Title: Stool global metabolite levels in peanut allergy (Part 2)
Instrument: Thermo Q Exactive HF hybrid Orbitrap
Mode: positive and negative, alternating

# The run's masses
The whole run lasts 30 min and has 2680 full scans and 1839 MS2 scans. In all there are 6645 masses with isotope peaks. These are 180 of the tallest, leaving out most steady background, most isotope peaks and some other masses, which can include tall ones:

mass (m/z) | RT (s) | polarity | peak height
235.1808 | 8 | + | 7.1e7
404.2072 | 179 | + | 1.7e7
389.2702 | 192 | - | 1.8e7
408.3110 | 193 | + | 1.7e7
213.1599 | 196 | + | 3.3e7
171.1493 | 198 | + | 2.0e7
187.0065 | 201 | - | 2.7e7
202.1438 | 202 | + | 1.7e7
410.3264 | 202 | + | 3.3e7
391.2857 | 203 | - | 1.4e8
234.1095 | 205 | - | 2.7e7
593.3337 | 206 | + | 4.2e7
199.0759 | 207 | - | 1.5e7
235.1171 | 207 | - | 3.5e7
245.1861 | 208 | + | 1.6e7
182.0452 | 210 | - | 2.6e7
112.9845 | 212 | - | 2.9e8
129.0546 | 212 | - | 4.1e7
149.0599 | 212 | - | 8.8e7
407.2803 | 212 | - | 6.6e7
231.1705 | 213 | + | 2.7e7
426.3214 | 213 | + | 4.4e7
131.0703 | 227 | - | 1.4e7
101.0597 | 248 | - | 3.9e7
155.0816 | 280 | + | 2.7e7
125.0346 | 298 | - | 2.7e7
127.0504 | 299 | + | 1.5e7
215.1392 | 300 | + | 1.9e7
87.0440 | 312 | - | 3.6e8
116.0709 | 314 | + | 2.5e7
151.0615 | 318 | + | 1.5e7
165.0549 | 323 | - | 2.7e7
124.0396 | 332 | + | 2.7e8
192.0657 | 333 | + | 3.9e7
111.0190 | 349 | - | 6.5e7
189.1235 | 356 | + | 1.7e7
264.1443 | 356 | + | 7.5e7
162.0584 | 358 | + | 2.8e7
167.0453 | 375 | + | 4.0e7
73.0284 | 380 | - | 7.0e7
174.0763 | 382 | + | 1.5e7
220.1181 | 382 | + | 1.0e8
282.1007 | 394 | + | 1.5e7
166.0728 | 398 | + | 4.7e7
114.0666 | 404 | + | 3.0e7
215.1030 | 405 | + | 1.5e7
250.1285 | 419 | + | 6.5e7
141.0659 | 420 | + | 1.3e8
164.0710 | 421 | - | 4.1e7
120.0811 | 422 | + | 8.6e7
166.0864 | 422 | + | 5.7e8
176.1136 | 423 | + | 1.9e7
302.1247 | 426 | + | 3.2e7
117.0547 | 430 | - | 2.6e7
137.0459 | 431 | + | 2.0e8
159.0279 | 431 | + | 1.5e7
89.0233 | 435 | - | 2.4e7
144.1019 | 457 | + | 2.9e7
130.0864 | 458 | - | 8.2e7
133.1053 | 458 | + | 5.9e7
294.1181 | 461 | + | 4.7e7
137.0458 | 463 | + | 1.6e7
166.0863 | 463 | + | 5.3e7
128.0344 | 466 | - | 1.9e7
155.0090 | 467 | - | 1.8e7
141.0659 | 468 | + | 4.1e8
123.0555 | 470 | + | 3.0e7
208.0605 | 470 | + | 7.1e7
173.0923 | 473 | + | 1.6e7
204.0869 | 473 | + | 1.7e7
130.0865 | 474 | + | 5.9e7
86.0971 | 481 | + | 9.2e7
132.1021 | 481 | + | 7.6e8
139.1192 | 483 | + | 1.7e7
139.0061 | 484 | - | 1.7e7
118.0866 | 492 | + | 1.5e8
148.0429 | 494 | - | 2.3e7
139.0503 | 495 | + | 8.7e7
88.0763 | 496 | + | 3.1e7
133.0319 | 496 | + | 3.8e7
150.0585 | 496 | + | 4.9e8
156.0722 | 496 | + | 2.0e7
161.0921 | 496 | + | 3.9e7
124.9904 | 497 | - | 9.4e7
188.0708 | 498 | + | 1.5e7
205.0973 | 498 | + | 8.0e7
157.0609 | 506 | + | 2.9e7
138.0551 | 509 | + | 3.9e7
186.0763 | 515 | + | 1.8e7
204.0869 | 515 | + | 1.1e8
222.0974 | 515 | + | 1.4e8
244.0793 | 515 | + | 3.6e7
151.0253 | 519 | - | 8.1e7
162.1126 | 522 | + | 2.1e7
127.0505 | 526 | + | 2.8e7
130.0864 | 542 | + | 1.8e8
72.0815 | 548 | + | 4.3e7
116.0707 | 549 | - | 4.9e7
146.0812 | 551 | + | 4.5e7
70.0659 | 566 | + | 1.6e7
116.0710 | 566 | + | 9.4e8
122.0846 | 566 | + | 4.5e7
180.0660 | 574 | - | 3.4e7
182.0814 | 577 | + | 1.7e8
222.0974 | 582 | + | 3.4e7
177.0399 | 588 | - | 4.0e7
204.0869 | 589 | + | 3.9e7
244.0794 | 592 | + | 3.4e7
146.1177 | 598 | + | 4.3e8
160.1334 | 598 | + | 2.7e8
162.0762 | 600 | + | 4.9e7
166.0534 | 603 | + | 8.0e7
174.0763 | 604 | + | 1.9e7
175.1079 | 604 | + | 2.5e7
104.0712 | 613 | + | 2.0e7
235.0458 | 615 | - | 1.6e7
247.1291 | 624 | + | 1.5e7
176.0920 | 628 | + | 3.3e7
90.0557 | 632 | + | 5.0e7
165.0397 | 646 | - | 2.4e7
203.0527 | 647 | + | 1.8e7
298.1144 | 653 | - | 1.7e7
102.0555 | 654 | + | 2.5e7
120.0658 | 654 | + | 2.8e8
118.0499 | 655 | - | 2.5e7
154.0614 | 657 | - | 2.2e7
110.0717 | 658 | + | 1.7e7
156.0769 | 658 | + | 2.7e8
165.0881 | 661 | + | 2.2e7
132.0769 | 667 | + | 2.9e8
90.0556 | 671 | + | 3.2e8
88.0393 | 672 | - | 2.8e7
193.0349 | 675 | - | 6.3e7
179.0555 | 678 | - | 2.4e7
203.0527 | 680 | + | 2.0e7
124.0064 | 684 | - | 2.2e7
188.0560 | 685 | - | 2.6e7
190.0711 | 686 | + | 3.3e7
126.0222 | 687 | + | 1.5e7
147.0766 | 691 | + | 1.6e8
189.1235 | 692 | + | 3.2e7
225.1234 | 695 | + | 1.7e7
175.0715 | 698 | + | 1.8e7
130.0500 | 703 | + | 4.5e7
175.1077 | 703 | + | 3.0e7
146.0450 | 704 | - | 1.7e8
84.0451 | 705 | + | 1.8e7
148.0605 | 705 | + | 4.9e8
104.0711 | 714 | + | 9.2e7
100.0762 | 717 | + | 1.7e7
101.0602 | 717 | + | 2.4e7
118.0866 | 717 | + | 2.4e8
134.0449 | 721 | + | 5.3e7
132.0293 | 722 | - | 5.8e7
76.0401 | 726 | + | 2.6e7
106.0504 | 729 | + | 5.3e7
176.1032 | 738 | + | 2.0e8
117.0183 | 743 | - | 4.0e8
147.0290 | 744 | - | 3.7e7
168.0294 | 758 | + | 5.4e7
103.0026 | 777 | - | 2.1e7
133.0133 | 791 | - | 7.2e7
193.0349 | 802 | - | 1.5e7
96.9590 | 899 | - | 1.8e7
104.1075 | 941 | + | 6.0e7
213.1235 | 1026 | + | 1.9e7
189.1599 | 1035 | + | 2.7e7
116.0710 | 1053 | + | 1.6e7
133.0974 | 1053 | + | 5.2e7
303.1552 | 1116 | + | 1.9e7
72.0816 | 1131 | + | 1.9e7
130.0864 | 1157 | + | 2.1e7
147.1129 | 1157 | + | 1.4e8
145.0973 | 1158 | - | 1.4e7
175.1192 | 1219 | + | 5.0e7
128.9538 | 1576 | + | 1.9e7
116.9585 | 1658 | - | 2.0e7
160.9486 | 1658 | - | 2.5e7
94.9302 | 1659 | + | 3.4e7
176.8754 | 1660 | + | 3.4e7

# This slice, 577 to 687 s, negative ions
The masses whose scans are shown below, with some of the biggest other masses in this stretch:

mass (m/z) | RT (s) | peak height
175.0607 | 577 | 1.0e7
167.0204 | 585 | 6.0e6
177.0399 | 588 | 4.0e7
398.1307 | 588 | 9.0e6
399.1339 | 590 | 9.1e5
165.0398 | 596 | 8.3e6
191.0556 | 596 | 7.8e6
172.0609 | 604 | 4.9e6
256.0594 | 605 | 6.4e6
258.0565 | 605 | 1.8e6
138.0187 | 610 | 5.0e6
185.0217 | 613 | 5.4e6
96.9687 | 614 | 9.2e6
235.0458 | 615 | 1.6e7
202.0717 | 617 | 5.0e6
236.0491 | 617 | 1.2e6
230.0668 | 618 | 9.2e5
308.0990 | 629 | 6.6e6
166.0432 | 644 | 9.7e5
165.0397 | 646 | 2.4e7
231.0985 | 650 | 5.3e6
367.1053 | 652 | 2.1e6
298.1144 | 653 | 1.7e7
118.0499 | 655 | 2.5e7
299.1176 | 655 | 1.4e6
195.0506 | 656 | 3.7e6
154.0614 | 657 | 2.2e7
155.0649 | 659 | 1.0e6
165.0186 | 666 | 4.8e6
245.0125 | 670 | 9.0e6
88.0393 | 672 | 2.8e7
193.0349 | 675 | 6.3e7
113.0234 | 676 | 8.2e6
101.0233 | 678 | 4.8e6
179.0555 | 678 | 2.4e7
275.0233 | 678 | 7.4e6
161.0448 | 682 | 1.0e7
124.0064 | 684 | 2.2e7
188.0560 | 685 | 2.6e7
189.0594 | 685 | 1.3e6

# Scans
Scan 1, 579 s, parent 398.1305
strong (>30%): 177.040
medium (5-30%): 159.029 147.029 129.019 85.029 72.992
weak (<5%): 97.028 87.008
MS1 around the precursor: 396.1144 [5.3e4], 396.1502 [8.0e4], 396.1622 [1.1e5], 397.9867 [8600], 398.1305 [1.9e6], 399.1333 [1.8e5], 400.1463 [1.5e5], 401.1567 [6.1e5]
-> C14H24NO12-; most likely C14H25NO12 as [M-H]-. No structure assigned. (p = 0.70). Class: Organooxygen compounds.
Peaks: 129.019: C5H5O4-; 147.029: C5H7O5-; 159.029: C6H7O5-; 177.040: C6H9O6-

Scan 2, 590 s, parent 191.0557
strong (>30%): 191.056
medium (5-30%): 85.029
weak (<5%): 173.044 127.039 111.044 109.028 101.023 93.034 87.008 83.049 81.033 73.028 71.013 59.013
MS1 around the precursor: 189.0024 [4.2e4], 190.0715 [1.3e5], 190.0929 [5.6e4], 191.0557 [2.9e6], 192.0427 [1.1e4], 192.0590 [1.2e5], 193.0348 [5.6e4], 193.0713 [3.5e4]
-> Ion formula C7H11O6-; adduct and structure open. A better scan would help confirm this.

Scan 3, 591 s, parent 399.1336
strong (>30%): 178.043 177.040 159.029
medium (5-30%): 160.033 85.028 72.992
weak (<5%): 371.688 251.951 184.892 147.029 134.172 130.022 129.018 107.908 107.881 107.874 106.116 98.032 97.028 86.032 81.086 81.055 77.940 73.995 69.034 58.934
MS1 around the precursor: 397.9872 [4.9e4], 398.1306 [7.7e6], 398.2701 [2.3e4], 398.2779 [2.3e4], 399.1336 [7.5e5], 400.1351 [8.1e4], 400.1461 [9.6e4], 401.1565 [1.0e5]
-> Tentative composition C14H24NO12-. What was isolated is the M+1 isotope of that ion. (p = 0.64)

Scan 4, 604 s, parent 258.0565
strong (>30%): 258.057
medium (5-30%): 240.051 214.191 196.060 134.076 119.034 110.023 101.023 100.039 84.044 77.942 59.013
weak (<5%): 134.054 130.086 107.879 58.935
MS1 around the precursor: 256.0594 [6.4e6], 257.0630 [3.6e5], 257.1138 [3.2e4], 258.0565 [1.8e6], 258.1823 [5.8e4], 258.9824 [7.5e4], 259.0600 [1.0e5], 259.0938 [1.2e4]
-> Tentative composition C8H15ClNO6-. What was isolated is the M+2 isotope of that ion.

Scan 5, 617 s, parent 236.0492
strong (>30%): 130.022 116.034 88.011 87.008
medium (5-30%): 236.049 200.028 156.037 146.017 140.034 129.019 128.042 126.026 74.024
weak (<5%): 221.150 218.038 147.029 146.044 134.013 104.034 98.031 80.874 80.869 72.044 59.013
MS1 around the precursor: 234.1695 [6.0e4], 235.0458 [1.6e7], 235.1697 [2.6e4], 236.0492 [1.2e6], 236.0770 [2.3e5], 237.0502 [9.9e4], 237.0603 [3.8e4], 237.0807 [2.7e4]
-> Tentative composition C8H11O8-. What was isolated is the M+1 isotope of that ion.

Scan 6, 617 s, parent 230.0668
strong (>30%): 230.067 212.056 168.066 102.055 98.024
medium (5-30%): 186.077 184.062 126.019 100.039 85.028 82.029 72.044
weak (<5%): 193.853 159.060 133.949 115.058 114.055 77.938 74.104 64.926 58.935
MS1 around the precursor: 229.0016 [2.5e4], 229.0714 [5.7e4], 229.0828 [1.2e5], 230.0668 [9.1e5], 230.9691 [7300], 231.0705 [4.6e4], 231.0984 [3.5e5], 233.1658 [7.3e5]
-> Tentative composition C9H12NO6-. Another ion of the same compound would help confirm this. (p = 0.58).
Peaks: 168.066: C8H10NO3- loss of CH2O3; 184.062: C8H10NO4- loss of CH2O2; 186.077: C8H12NO4- loss of CO2; 212.056: C9H10NO5- loss of H2O; 230.067: C9H12NO6- precursor

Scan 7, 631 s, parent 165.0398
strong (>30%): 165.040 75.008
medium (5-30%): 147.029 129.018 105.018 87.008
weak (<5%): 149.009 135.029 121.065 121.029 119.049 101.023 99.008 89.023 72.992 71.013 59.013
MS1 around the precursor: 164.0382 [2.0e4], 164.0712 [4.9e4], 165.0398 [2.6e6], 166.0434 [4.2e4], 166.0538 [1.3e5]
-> Tentative composition C5H9O6-. A better scan would help confirm this.

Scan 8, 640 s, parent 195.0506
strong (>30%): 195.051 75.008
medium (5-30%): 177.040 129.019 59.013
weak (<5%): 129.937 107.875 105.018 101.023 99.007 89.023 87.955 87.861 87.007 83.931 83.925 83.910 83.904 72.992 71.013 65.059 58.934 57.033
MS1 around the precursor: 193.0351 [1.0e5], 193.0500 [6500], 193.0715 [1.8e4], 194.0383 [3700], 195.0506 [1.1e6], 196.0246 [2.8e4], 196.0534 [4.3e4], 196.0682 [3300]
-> Tentative composition C6H11O7-. This spectrum alone may not be enough to confirm it.

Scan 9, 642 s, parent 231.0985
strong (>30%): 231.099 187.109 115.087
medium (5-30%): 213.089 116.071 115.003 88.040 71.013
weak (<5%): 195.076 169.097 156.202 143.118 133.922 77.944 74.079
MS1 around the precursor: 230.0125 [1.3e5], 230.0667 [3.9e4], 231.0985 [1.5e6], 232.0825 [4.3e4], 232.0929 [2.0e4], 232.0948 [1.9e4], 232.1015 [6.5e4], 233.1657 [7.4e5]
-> Ion formula C9H15N2O5-; adduct and structure open. A better scan would help confirm this.

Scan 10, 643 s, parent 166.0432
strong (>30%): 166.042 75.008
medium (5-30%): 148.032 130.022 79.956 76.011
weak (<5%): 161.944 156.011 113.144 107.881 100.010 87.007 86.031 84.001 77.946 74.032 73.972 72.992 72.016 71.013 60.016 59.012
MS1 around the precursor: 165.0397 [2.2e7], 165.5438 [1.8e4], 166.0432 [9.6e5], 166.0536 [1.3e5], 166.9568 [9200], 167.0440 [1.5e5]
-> Losses from the precursor: H2O to 148.032, 2 H2O to 130.022.

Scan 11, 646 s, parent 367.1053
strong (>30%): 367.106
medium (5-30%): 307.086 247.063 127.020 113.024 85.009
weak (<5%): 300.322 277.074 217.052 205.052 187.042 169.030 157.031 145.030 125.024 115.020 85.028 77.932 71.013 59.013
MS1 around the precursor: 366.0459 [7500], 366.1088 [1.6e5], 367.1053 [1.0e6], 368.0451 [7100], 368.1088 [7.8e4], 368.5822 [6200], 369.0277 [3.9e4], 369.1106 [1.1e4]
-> Losses from the precursor: C2H4O2 to 307.086, C6H10O5 to 205.052, C6H12O6 to 187.042.

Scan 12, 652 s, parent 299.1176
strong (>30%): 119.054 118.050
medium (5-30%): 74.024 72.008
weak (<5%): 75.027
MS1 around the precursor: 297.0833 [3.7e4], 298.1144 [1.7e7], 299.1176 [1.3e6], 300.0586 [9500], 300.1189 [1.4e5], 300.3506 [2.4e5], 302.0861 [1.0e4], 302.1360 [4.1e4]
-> Ion formula C10H20NO9-; adduct and structure open. What was isolated is the M+1 isotope of that ion.

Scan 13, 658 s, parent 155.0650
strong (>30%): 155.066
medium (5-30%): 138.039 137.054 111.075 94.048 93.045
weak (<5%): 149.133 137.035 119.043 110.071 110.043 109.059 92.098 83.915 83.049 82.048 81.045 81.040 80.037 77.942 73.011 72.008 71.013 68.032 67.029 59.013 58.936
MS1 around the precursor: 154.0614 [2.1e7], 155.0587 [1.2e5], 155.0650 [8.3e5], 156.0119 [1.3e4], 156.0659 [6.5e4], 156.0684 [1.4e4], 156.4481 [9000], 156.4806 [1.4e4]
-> Losses from the precursor: NH3 to 138.039, H2O to 137.054, CO2 to 111.075.

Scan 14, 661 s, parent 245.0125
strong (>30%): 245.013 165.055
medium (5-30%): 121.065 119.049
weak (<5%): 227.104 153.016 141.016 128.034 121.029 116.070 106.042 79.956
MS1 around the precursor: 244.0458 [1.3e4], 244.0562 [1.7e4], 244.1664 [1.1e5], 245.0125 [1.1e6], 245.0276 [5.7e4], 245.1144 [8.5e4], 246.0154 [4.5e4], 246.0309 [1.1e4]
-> Tentative composition C9H9O6S-. This spectrum alone may not be enough to confirm it. (p = 0.83).
Candidates for C9H10O6S [M-H]-, with the chance of each: COc1cc(C(C)=O)ccc1OS(=O)(=O)O (in silico), p=0.09; Paeonol sulfate, COc1ccc(C(C)=O)c(OS(=O)(=O)O)c1, p=0.03; not listed, p=0.88
Peaks: 119.049: C8H7O- loss of CH2O5S; 121.029: C7H5O2- loss of C2H4O4S; 165.055: C9H9O3- loss of SO3; 245.013: C9H9O6S- precursor

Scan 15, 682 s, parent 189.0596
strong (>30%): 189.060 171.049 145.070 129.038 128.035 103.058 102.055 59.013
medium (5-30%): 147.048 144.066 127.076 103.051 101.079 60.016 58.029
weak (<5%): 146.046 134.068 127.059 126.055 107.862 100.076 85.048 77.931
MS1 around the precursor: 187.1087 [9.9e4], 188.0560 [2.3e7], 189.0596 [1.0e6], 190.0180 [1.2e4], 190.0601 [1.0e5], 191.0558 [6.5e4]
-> Tentative composition C7H10NO5-. What was isolated is the M+1 isotope of that ion.

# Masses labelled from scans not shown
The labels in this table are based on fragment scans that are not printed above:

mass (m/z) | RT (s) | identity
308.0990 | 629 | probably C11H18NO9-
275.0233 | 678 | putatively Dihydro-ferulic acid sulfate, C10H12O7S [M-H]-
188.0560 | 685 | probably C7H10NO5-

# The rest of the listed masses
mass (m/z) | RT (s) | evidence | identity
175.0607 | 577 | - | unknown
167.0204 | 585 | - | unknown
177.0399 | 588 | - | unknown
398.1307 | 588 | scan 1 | probably C14H25NO12 [M-H]-
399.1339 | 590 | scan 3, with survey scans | probably an isotope peak of 398.1307
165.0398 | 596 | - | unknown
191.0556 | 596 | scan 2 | probably C7H11O6-
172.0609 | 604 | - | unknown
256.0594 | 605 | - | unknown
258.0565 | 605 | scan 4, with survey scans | probably an isotope peak of 256.0594
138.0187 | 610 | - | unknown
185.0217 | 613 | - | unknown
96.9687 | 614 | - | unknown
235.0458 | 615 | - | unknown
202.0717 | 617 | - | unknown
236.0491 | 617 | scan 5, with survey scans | probably an isotope peak of 235.0458
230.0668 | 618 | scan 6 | tentatively C9H12NO6-
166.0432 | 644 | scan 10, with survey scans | probably an isotope peak of 165.0397
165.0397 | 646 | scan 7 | tentatively C5H9O6-
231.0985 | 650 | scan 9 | probably C9H15N2O5-
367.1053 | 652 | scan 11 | unknown
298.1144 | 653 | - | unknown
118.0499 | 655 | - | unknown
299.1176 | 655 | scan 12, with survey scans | probably an isotope peak of 298.1144
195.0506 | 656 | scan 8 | tentatively C6H11O7-
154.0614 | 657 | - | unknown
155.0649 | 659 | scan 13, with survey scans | probably an isotope peak of 154.0614
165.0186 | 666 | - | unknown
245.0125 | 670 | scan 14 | tentatively C9H9O6S-
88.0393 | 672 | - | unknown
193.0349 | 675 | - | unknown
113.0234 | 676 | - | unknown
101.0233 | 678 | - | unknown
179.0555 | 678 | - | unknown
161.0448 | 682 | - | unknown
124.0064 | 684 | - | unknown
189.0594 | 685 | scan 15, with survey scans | probably an isotope peak of 188.0560